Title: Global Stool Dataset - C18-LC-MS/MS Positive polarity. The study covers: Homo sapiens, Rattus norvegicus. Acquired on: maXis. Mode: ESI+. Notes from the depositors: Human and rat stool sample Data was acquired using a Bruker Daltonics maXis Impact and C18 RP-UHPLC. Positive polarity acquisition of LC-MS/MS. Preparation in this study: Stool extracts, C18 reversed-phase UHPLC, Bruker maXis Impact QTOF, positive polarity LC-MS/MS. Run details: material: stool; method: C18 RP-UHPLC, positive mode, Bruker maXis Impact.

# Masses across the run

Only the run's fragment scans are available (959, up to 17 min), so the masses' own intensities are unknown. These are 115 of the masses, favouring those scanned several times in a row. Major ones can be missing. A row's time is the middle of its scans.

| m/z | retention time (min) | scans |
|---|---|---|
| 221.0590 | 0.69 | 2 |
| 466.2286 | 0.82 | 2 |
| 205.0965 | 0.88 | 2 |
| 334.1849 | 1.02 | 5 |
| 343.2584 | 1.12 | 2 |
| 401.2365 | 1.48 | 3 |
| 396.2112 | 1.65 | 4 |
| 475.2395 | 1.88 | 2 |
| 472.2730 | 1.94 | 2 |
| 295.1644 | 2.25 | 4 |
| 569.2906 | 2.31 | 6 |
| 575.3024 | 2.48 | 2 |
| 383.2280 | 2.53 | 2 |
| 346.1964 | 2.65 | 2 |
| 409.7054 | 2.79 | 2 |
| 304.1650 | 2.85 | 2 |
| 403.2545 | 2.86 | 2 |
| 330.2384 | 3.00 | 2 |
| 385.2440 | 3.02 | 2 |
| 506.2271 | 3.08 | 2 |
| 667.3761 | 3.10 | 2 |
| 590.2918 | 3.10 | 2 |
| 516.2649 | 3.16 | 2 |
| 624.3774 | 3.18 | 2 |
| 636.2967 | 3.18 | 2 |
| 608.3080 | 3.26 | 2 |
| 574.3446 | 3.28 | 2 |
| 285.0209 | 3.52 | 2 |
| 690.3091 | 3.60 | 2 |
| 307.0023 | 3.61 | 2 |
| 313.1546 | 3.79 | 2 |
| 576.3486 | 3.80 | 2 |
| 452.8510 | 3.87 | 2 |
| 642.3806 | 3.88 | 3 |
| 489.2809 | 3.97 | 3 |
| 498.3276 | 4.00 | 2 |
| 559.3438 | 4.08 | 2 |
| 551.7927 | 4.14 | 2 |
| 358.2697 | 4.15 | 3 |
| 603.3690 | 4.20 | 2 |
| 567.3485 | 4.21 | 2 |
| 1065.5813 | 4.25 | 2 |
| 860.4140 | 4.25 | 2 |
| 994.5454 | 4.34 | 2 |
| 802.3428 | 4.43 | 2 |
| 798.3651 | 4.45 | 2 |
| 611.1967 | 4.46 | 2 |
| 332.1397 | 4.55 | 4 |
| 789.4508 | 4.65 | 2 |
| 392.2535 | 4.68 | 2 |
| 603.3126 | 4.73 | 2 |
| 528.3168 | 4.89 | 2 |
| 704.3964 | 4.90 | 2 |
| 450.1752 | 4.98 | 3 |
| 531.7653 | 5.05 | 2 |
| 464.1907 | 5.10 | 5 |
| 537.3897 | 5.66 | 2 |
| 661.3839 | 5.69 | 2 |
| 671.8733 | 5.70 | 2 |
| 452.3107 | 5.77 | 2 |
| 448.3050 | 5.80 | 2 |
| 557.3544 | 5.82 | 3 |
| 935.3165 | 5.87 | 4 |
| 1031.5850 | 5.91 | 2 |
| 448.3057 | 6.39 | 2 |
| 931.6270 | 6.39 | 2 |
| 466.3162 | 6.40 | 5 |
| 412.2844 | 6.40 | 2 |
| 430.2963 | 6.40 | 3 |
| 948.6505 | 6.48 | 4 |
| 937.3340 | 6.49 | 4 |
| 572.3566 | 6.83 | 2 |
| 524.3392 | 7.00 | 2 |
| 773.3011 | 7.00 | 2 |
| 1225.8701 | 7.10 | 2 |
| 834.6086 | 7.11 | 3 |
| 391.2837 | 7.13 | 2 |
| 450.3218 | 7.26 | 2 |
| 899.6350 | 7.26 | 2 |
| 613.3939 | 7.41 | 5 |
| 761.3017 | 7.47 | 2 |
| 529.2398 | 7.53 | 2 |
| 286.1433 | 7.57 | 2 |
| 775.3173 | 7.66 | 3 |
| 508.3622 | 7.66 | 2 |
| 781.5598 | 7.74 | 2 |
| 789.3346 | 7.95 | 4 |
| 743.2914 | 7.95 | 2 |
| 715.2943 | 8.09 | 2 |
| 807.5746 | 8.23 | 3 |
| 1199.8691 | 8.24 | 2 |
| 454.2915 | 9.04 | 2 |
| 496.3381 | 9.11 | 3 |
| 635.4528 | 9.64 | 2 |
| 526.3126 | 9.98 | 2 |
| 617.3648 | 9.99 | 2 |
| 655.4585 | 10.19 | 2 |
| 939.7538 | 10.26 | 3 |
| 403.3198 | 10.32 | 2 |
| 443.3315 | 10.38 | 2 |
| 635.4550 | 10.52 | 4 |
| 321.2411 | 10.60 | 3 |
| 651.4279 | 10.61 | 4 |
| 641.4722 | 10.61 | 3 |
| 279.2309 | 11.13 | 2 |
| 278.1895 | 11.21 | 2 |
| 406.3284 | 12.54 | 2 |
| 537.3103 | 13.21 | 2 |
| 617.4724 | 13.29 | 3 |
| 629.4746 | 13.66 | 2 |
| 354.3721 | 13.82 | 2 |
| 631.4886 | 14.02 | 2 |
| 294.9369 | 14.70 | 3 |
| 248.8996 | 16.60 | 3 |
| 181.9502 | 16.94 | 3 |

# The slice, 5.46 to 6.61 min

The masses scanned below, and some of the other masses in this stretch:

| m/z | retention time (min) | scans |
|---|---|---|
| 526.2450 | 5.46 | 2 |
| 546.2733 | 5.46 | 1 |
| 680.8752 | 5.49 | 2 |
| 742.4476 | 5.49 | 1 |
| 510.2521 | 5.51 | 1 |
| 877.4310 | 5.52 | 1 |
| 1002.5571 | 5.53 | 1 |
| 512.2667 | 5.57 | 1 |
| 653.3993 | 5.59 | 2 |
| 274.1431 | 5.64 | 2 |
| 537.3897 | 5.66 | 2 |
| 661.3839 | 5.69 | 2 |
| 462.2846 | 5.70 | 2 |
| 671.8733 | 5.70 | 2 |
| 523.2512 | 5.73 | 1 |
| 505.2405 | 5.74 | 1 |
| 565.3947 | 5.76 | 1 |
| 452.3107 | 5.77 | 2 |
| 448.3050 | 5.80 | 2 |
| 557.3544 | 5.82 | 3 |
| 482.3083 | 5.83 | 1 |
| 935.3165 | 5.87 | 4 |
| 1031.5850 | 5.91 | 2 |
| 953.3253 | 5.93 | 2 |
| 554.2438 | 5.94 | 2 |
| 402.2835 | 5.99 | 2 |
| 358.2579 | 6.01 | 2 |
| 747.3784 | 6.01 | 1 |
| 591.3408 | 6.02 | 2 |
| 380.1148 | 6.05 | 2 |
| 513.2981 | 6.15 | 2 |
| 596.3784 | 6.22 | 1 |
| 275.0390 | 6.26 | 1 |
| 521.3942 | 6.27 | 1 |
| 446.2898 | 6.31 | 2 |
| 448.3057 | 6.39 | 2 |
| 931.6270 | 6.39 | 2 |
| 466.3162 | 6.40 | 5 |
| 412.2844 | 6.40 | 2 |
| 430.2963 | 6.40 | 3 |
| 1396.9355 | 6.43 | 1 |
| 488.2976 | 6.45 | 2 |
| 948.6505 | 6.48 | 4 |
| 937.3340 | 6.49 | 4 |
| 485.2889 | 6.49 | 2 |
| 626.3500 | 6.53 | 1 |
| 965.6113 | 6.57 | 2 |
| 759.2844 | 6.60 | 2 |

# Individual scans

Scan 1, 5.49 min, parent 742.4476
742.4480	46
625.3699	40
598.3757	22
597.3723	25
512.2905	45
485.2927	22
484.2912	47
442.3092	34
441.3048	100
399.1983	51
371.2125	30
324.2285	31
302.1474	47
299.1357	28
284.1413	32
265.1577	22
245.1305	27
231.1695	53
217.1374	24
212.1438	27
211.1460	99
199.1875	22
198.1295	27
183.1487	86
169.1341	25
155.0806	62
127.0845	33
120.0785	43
[M+H]+ of C38H59N7O8; a weak lead is CCC(C)C(NC(=O)C1CCCN1C(=O)C(Cc1ccccc1)NC(=O)C1CCCN1C(=O)CN)C(=O)NC(CC(C)C)C(=O)NC(C(=O)O)C(C)C or something close to it.
Assigned peaks:
- 155.0806 C7H11N2O2+
- 169.1341 C9H17N2O+
- 183.1487 C10H19N2O+
- 212.1438 C15H18N+
- 231.1695 C11H23N2O3+
- 245.1305 C19H17+
- 265.1577 C19H21O+
- 284.1413 C21H18N+
- 324.2285 C17H30N3O3+
- 597.3723 C32H49N6O5+
- 742.4480 precursor

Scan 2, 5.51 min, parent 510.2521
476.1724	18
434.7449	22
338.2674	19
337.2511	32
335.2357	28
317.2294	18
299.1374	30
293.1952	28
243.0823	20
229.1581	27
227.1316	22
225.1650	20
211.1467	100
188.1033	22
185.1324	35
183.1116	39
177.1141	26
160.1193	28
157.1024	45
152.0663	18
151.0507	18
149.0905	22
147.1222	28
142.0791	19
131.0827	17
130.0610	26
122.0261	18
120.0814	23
By mass alone: 149.0905 C5H13N2O3+, 120.0814 C8H10N+. No confident formula. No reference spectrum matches.

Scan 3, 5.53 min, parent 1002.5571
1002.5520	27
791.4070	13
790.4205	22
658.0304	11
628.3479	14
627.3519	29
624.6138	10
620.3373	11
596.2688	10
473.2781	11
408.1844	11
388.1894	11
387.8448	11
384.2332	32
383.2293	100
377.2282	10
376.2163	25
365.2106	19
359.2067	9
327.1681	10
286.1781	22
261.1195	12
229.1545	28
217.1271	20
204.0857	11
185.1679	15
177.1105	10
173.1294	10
Ion C52H76N9O11+, likely [M+H]+ of C52H75N9O11; structure open. A better scan would help confirm this.
Assigned peaks:
- 204.0857 C8H14NO5+
- 229.1545 C11H21N2O3+
- 365.2106 C24H29O3+
- 1002.5520 precursor

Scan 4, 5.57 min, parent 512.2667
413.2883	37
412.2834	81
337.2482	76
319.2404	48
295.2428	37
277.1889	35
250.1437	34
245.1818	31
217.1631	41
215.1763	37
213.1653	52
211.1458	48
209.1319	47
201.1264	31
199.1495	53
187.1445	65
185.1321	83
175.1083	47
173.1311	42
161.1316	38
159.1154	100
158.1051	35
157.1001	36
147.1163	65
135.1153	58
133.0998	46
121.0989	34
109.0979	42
Ion formula probably C26H42NO7S+.
Assigned peaks:
- 133.0998 C10H13+
- 135.1153 C10H15+
- 147.1163 C11H15+
- 157.1001 C12H13+
- 159.1154 C12H15+
- 161.1316 C12H17+
- 173.1311 C13H17+
- 185.1321 C14H17+
- 201.1264 C14H17O+
- 209.1319 C16H17+
- 213.1653 C13H25S+
- 250.1437 C14H20NO3+
- 319.2404 C24H31+
- 412.2834 C26H38NO3+

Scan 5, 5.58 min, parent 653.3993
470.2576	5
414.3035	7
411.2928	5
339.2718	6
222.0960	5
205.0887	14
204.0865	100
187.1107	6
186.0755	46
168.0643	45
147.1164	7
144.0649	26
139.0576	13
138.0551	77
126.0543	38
Ion C34H57N2O10+, likely [M+H]+ of C34H56N2O10; structure open. Likely class: Steroids and steroid derivatives.
Assigned peaks:
- 126.0543 C6H8NO2+
- 138.0551 C7H8NO2+
- 144.0649 C6H10NO3+
- 147.1164 C11H15+
- 168.0643 C8H10NO3+
- 186.0755 C8H12NO4+
- 187.1107 C13H15O+
- 204.0865 C8H14NO5+
- 222.0960 C8H16NO6+
- 411.2928 C20H43O8+

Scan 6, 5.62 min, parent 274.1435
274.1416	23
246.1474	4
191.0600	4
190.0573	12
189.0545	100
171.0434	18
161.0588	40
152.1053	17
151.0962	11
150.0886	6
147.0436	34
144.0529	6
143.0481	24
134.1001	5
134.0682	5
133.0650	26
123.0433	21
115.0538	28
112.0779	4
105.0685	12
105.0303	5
Composition C16H20NO3+; not identified further.
Assigned peaks:
- 105.0685 C8H9+
- 115.0538 C9H7+
- 123.0433 C7H7O2+
- 133.0650 C9H9O+
- 143.0481 C10H7O+
- 147.0436 C9H7O2+
- 161.0588 C10H9O2+
- 171.0434 C11H7O2+
- 189.0545 C11H9O3+ loss of C5H11N
- 246.1474 C15H20NO2+ loss of CO
- 274.1416 precursor

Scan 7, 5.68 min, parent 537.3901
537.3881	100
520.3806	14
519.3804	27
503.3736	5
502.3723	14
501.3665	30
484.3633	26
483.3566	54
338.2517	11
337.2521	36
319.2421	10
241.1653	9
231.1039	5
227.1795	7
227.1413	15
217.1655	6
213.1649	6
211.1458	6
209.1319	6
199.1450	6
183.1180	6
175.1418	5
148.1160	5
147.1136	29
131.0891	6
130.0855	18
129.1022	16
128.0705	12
Ion C30H53N2O6+, likely [M+H]+ of C30H52N2O6; structure open.
Assigned peaks:
- 128.0705 C6H10NO2+
- 129.1022 C6H13N2O+
- 130.0855 C6H12NO2+
- 147.1136 C6H15N2O2+
- 199.1450 C10H19N2O2+
- 209.1319 C16H17+
- 227.1413 C16H19O+
- 227.1795 C17H23+
- 338.2517 C16H36NO6+
- 483.3566 C30H47N2O3+ loss of 3 H2O
- 484.3633 C27H50NO6+ loss of C3H3N
- 501.3665 C30H49N2O4+ loss of 2 H2O
- 519.3804 C30H51N2O5+ loss of H2O
- 537.3881 precursor

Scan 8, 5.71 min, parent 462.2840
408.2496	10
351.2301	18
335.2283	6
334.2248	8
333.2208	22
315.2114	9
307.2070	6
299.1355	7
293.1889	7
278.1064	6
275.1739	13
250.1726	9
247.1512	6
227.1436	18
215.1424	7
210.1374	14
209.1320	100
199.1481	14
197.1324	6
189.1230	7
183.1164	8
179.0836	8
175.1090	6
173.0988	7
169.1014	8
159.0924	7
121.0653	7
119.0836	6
Ion C26H40NO6+, likely [M+H]+ of C26H39NO6; structure open.
Assigned peaks:
- 121.0653 C8H9O+
- 169.1014 C13H13+
- 183.1164 C14H15+
- 197.1324 C15H17+
- 199.1481 C15H19+
- 209.1320 C16H17+
- 215.1424 C15H19O+
- 227.1436 C16H19O+
- 315.2114 C24H27+
- 333.2208 C24H29O+
- 351.2301 C24H31O2+

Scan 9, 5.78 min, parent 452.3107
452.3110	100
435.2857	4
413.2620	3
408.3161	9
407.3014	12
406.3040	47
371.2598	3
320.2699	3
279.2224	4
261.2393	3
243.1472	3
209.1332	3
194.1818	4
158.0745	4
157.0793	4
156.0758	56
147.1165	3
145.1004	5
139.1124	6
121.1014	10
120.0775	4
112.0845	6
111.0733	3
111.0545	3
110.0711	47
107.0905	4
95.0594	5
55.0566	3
Ion C24H42N3O5+, likely [M+H]+ of C24H41N3O5; structure open. Likely class: Carboxylic acids and derivatives.
Assigned peaks:
- 95.0594 C5H7N2+
- 110.0711 C5H8N3+
- 111.0545 C5H7N2O+
- 121.1014 C9H13+
- 139.1124 C9H15O+
- 145.1004 C11H13+
- 147.1165 C11H15+
- 156.0758 C6H10N3O2+
- 209.1332 C16H17+
- 243.1472 C15H19N2O+
- 320.2699 C19H34N3O+
- 406.3040 C23H40N3O3+ loss of CH2O2
- 435.2857 C24H39N2O5+ loss of NH3
- 452.3110 precursor
Candidates for C24H41N3O5 [M+H]+, with the chance of each:
- O=C(O)CCCCCCCCCCCCCCCCC(=O)NC(Cc1cnc[nH]1)C(=O)O (in silico): 0.12
- O=C(CCCCCCCC1OC1CCCCCCCCO)NC(Cc1cnc[nH]1)C(=O)O (in silico): 0.04
- none of these: 0.84

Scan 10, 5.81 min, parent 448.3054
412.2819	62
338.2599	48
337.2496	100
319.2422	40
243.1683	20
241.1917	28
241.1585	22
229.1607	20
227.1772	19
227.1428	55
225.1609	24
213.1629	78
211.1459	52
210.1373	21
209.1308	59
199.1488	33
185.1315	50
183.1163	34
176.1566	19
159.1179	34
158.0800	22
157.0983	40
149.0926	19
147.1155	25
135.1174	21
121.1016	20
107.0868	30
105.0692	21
Composition C26H42NO5+; not identified further. Likely class: Steroids and steroid derivatives.
Assigned peaks:
- 105.0692 C8H9+
- 121.1016 C9H13+
- 135.1174 C10H15+
- 147.1155 C11H15+
- 158.0800 C7H12NO3+
- 176.1566 C13H20+•
- 183.1163 C14H15+
- 185.1315 C14H17+
- 199.1488 C15H19+
- 209.1308 C16H17+
- 213.1629 C16H21+
- 227.1428 C16H19O+
- 241.1585 C17H21O+
- 319.2422 C24H31+
- 337.2496 C24H33O+
- 338.2599 C24H34O+•
- 412.2819 C26H38NO3+ loss of 2 H2O

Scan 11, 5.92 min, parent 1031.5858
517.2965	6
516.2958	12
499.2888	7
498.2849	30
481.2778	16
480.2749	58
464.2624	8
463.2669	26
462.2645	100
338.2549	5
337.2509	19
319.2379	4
Composition C52H91N2O14S2+; not identified further. Likely class: Steroids and steroid derivatives.
Assigned peaks:
- 319.2379 C19H31N2O2+

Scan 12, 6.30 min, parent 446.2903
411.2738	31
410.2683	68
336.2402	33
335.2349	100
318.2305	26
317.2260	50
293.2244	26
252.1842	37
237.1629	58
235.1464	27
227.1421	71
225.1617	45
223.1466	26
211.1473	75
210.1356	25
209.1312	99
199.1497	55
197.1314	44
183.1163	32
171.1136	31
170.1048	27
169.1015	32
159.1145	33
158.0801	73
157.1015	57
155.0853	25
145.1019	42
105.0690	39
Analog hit: glycocholic acid | CC(CCC(=O)NCC(=O)O)C1CCC2C3C(O)CC4CC(O)CCC4(C)C3CC(O)C12C | [M+H-H2O]+ | delta -2.0157 | -H2. That gives C26H40NO5+. The scaffold is a hypothesis.
Assigned peaks:
- 105.0690 C8H9+
- 145.1019 C11H13+
- 155.0853 C12H11+
- 157.1015 C12H13+
- 158.0801 C7H12NO3+
- 169.1015 C13H13+
- 183.1163 C14H15+
- 197.1314 C15H17+
- 209.1312 C16H17+
- 211.1473 C16H19+
- 223.1466 C17H19+
- 225.1617 C17H21+
- 227.1421 C16H19O+
- 235.1464 C18H19+
- 237.1629 C18H21+
- 293.2244 C22H29+
- 317.2260 C24H29+
- 335.2349 C24H31O+
- 410.2683 C26H36NO3+ loss of 2 H2O

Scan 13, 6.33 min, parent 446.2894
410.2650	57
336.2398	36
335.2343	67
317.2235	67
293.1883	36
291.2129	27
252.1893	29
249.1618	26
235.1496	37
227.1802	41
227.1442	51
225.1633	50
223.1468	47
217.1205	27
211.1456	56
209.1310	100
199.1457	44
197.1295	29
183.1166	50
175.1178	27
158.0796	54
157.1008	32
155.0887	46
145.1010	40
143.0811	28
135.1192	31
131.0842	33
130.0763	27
Ion formula probably C26H40NO5+.

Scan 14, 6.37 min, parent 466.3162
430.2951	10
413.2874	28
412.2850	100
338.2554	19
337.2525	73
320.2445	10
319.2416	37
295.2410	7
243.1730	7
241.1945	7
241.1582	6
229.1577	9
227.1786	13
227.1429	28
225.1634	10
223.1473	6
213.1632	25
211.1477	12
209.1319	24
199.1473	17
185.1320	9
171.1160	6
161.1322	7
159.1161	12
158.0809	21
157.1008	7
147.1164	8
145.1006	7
glycocholic acid, C26H43NO6, [M+H]+, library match (level 2). SMILES CC(CCC(=O)NCC(=O)O)C1CCC2C3C(O)CC4CC(O)CCC4(C)C3CC(O)C12C Could also be glycohyocholic acid (CC(CCC(=O)NCC(=O)O)C1CCC2C3C(O)C(O)C4CC(O)CCC4(C)C3CCC12C). Compound class: Steroids and steroid derivatives.
Assigned peaks:
- 145.1006 C11H13+
- 147.1164 C11H15+
- 157.1008 C12H13+
- 158.0809 C7H12NO3+
- 159.1161 C12H15+
- 161.1322 C12H17+
- 171.1160 C13H15+
- 185.1320 C14H17+
- 199.1473 C15H19+
- 209.1319 C16H17+
- 211.1477 C16H19+
- 213.1632 C16H21+
- 223.1473 C17H19+
- 225.1634 C17H21+
- 227.1429 C16H19O+
- 227.1786 C17H23+
- 229.1577 C16H21O+
- 241.1582 C17H21O+
- 241.1945 C18H25+
- 243.1730 C17H23O+
- 319.2416 C24H31+
- 337.2525 C24H33O+
- 412.2850 C26H38NO3+ loss of 3 H2O

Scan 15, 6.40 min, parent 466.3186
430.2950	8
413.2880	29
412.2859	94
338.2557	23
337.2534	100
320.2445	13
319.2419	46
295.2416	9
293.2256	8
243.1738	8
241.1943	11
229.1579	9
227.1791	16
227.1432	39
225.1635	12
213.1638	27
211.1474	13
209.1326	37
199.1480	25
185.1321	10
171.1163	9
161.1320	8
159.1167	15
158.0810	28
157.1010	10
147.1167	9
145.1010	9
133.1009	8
[M+H]+ of glycocholic acid (C26H43NO6); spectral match. CC(CCC(=O)NCC(=O)O)C1CCC2C3C(O)CC4CC(O)CCC4(C)C3CC(O)C12C.
Assigned peaks:
- 133.1009 C10H13+
- 145.1010 C11H13+
- 147.1167 C11H15+
- 157.1010 C12H13+
- 158.0810 C7H12NO3+ from *C(C)CCC(=O)NCC(=O)O
- 159.1167 C12H15+
- 161.1320 C12H17+
- 171.1163 C13H15+
- 185.1321 C14H17+
- 199.1480 C15H19+
- 209.1326 C16H17+
- 211.1474 C16H19+
- 213.1638 C16H21+
- 225.1635 C17H21+
- 227.1432 C16H19O+
- 227.1791 C17H23+
- 229.1579 C16H21O+
- 241.1943 C18H25+
- 243.1738 C17H23O+
- 319.2419 C24H31+
- 337.2534 C24H33O+
- 412.2859 C26H38NO3+ loss of 3 H2O

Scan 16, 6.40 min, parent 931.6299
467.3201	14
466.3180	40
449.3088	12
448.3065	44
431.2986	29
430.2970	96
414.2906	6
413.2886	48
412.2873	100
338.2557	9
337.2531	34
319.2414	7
Appears at about the same time as scan 14, and the two masses fit one molecule, C26H43NO6, as [M+H]+ there and [2M+H]+ here. That would make the ion C52H87N2O12+.
Assigned peaks:
- 319.2414 C24H31+
- 337.2531 C24H33O+
- 412.2873 C19H42NO8+
- 448.3065 C26H42NO5+

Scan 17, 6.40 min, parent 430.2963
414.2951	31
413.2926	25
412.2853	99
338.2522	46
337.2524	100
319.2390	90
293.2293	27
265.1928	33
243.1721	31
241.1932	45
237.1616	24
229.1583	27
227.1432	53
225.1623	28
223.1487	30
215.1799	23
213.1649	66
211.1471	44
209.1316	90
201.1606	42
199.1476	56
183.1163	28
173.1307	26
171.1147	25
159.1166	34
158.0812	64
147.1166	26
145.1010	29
Elutes with scan 14, and the two masses fit one molecule, C26H43NO6, as [M+H]+ there and [M+H-2H2O]+ here. That would make the ion C26H40NO4+.
Assigned peaks:
- 145.1010 C11H13+
- 147.1166 C11H15+
- 158.0812 C7H12NO3+
- 159.1166 C12H15+
- 183.1163 C14H15+
- 199.1476 C15H19+
- 209.1316 C16H17+
- 211.1471 C16H19+
- 215.1799 C16H23+
- 223.1487 C17H19+
- 225.1623 C17H21+
- 227.1432 C16H19O+
- 229.1583 C16H21O+
- 237.1616 C18H21+
- 241.1932 C18H25+
- 243.1721 C17H23O+
- 265.1928 C20H25+
- 319.2390 C24H31+
- 337.2524 C24H33O+ loss of C2H7NO3
- 412.2853 C26H38NO3+ loss of H2O
- 413.2926 C26H39NO3+•

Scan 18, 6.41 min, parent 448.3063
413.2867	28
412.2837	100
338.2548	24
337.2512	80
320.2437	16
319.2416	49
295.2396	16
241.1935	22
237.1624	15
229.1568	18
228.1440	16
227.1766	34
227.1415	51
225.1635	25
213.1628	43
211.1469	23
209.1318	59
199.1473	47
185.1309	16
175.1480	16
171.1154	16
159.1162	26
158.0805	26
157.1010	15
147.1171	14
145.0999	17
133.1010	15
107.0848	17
Elutes with scan 14, and together they fit one molecule, C26H43NO6, as [M+H]+ there and [M+H-H2O]+ here. That would make the ion C26H42NO5+.
Assigned peaks:
- 107.0848 C8H11+
- 133.1010 C10H13+
- 145.0999 C11H13+
- 147.1171 C11H15+
- 157.1010 C12H13+
- 158.0805 C7H12NO3+
- 159.1162 C12H15+
- 171.1154 C13H15+
- 175.1480 C13H19+
- 185.1309 C14H17+
- 199.1473 C15H19+
- 209.1318 C16H17+
- 211.1469 C16H19+
- 213.1628 C16H21+
- 225.1635 C17H21+
- 227.1415 C16H19O+
- 229.1568 C16H21O+
- 237.1624 C18H21+
- 241.1935 C18H25+
- 295.2396 C22H31+
- 319.2416 C24H31+
- 337.2512 C24H33O+
- 412.2837 C26H38NO3+ loss of 2 H2O

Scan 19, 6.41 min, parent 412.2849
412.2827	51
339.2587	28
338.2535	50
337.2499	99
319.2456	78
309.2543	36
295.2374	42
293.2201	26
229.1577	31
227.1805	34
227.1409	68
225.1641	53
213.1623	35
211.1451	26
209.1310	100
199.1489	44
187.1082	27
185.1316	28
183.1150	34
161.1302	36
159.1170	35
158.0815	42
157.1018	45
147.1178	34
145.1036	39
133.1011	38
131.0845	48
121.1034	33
Composition C26H38NO3+; not identified further. Likely class: Steroids and steroid derivatives. Possibly formed in the source.
Assigned peaks:
- 131.0845 C10H11+
- 133.1011 C10H13+
- 157.1018 C12H13+
- 158.0815 C7H12NO3+
- 159.1170 C12H15+
- 183.1150 C14H15+
- 185.1316 C14H17+
- 199.1489 C15H19+
- 209.1310 C16H17+
- 213.1623 C16H21+
- 225.1641 C17H21+
- 227.1409 C16H19O+
- 229.1577 C16H21O+
- 337.2499 C24H33O+ loss of C2H5NO2
- 412.2827 precursor

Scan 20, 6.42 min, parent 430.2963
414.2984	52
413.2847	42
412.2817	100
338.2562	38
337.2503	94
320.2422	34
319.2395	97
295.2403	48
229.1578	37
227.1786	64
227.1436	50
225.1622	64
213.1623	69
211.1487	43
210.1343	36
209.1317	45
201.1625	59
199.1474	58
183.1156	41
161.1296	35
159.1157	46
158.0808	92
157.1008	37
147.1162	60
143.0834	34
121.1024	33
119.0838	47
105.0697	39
Elutes with scan 14, and together they fit one molecule, C26H43NO6, as [M+H]+ there and [M+H-2H2O]+ here. So this ion is probably C26H40NO4+.
Assigned peaks:
- 105.0697 C8H9+
- 147.1162 C11H15+
- 157.1008 C12H13+
- 158.0808 C7H12NO3+
- 159.1157 C12H15+
- 183.1156 C14H15+
- 199.1474 C15H19+
- 201.1625 C15H21+
- 209.1317 C16H17+
- 211.1487 C16H19+
- 213.1623 C16H21+
- 225.1622 C17H21+
- 227.1436 C16H19O+
- 227.1786 C17H23+
- 229.1578 C16H21O+
- 295.2403 C22H31+
- 319.2395 C24H31+
- 337.2503 C24H33O+ loss of C2H7NO3
- 412.2817 C26H38NO3+ loss of H2O

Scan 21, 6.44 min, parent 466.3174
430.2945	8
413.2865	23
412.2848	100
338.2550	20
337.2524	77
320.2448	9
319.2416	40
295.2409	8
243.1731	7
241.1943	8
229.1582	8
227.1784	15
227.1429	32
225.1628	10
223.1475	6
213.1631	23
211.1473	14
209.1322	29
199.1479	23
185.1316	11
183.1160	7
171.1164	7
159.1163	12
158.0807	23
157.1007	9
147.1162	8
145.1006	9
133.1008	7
Level 2: glycocholic acid | C26H43NO6 | [M+H]+ | CC(CCC(=O)NCC(=O)O)C1CCC2C3C(O)CC4CC(O)CCC4(C)C3CC(O)C12C.
Assigned peaks:
- 133.1008 C10H13+
- 145.1006 C11H13+
- 147.1162 C11H15+
- 157.1007 C12H13+
- 158.0807 C7H12NO3+ from *C(C)CCC(=O)NCC(=O)O
- 159.1163 C12H15+
- 171.1164 C13H15+
- 183.1160 C14H15+
- 185.1316 C14H17+
- 199.1479 C15H19+
- 209.1322 C16H17+
- 211.1473 C16H19+
- 213.1631 C16H21+
- 223.1475 C17H19+
- 225.1628 C17H21+
- 227.1429 C16H19O+
- 227.1784 C17H23+
- 229.1582 C16H21O+
- 241.1943 C18H25+
- 243.1731 C17H23O+
- 319.2416 C24H31+
- 337.2524 C24H33O+
- 412.2848 C26H38NO3+ loss of 3 H2O

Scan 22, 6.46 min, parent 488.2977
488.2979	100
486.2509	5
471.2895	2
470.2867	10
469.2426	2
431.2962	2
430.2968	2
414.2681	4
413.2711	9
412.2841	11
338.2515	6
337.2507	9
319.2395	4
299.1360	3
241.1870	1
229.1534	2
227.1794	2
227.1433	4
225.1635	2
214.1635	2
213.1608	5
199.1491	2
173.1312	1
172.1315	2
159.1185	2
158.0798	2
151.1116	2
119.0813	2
Appears at about the same time as scan 14, and together they fit one molecule, C26H43NO6, as [M+H]+ there and [M+Na]+ here. So this ion is probably C26H43NNaO6+.
Assigned peaks:
- 151.1116 C10H15O+
- 158.0798 C7H12NO3+
- 173.1312 C13H17+
- 225.1635 C17H21+
- 227.1433 C16H19O+
- 227.1794 C17H23+
- 299.1360 C14H21NO6+•
- 338.2515 C16H36NO6+
- 430.2968 C26H40NO4+
- 470.2867 C26H41NNaO5+ loss of H2O
- 488.2979 precursor

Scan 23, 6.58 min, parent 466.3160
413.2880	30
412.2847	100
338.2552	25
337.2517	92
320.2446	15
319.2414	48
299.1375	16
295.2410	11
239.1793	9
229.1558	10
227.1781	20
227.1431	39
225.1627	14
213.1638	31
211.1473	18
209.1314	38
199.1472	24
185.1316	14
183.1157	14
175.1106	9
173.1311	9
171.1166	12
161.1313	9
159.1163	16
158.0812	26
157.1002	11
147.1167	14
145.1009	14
glycocholic acid, C26H43NO6, [M+H]+, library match (level 2). SMILES CC(CCC(=O)NCC(=O)O)C1CCC2C3C(O)CC4CC(O)CCC4(C)C3CC(O)C12C. Compound class: Steroids and steroid derivatives.
Assigned peaks:
- 145.1009 C11H13+
- 147.1167 C11H15+
- 157.1002 C12H13+
- 158.0812 C7H12NO3+ from *C(C)CCC(=O)NCC(=O)O
- 159.1163 C12H15+
- 161.1313 C12H17+
- 171.1166 C13H15+
- 173.1311 C13H17+
- 183.1157 C14H15+
- 185.1316 C14H17+
- 199.1472 C15H19+
- 209.1314 C16H17+
- 211.1473 C16H19+
- 213.1638 C16H21+
- 225.1627 C17H21+
- 227.1431 C16H19O+
- 227.1781 C17H23+
- 239.1793 C18H23+
- 319.2414 C24H31+
- 337.2517 C24H33O+
- 412.2847 C26H38NO3+ loss of 3 H2O

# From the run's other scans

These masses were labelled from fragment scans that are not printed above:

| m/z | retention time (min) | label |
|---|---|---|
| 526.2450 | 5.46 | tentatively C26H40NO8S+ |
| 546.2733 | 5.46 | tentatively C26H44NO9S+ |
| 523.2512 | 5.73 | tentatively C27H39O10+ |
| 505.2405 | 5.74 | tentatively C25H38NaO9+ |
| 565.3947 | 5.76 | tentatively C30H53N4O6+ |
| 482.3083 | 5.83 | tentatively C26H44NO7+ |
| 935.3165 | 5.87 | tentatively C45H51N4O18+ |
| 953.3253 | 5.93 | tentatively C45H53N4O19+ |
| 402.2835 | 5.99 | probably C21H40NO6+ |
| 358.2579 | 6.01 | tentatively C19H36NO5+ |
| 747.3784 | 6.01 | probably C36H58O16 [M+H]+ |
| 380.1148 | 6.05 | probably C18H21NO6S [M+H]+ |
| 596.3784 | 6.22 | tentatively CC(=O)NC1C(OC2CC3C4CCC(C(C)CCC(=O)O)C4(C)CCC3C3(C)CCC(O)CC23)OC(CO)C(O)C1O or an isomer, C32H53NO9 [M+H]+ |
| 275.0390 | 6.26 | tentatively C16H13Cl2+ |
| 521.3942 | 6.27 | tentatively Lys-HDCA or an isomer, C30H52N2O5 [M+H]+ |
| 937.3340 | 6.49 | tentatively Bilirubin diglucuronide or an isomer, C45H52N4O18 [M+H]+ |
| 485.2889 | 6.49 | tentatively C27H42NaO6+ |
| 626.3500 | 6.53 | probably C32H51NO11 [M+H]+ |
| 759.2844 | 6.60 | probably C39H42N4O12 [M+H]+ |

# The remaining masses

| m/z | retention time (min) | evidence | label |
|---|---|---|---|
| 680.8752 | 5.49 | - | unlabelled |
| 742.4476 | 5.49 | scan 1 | tentatively CCC(C)C(NC(=O)C1CCCN1C(=O)C(Cc1ccccc1)NC(=O)C1CCCN1C(=O)CN)C(=O)NC(CC(C)C)C(=O)NC(C(=O)O)C(C)C or an isomer, C38H59N7O8 [M+H]+ |
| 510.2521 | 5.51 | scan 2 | unlabelled |
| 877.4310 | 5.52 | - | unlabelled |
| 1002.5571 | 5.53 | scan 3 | probably C52H75N9O11 [M+H]+ |
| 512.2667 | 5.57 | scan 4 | tentatively C26H42NO7S+ |
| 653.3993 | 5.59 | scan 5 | probably C34H56N2O10 [M+H]+ |
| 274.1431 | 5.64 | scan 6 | C16H20NO3+ |
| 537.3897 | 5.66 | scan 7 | probably C30H52N2O6 [M+H]+ |
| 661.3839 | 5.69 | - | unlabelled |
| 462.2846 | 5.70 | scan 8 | probably C26H39NO6 [M+H]+ |
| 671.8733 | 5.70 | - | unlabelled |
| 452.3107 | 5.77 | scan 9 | probably C24H41N3O5 [M+H]+ |
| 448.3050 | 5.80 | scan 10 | C26H42NO5+ |
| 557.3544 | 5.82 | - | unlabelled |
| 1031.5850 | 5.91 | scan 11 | C52H91N2O14S2+ |
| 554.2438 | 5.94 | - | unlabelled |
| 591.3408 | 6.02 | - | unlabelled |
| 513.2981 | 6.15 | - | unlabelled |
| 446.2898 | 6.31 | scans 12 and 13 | C26H40NO5+ |
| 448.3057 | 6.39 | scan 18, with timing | probably [M+H-H2O]+ of the molecule that gives 466.3162 (putatively glycocholic acid or an isomer) |
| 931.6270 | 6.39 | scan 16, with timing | probably [2M+H]+ of the molecule that gives 466.3162 (putatively glycocholic acid or an isomer) |
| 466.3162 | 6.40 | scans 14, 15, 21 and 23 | putatively glycocholic acid or an isomer, C26H43NO6 [M+H]+ |
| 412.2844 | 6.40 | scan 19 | C26H38NO3+ |
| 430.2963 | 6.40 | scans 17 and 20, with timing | probably [M+H-2H2O]+ of the molecule that gives 466.3162 (putatively glycocholic acid or an isomer) |
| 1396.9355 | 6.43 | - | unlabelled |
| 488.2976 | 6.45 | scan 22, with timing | probably [M+Na]+ of the molecule that gives 466.3162 (putatively glycocholic acid or an isomer) |
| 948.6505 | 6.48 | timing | probably [2M+NH4]+ of the molecule that gives 466.3162 (putatively glycocholic acid or an isomer) |
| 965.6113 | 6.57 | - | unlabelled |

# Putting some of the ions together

- At 6.40 min, 6 masses probably come from one molecule, putatively glycocholic acid or an isomer (C26H43NO6): 466.3162 [M+H]+, 488.2976 [M+Na]+, 448.3057 [M+H-H2O]+, 430.2963 [M+H-2H2O]+, 931.6270 [2M+H]+ and 948.6505 [2M+NH4]+.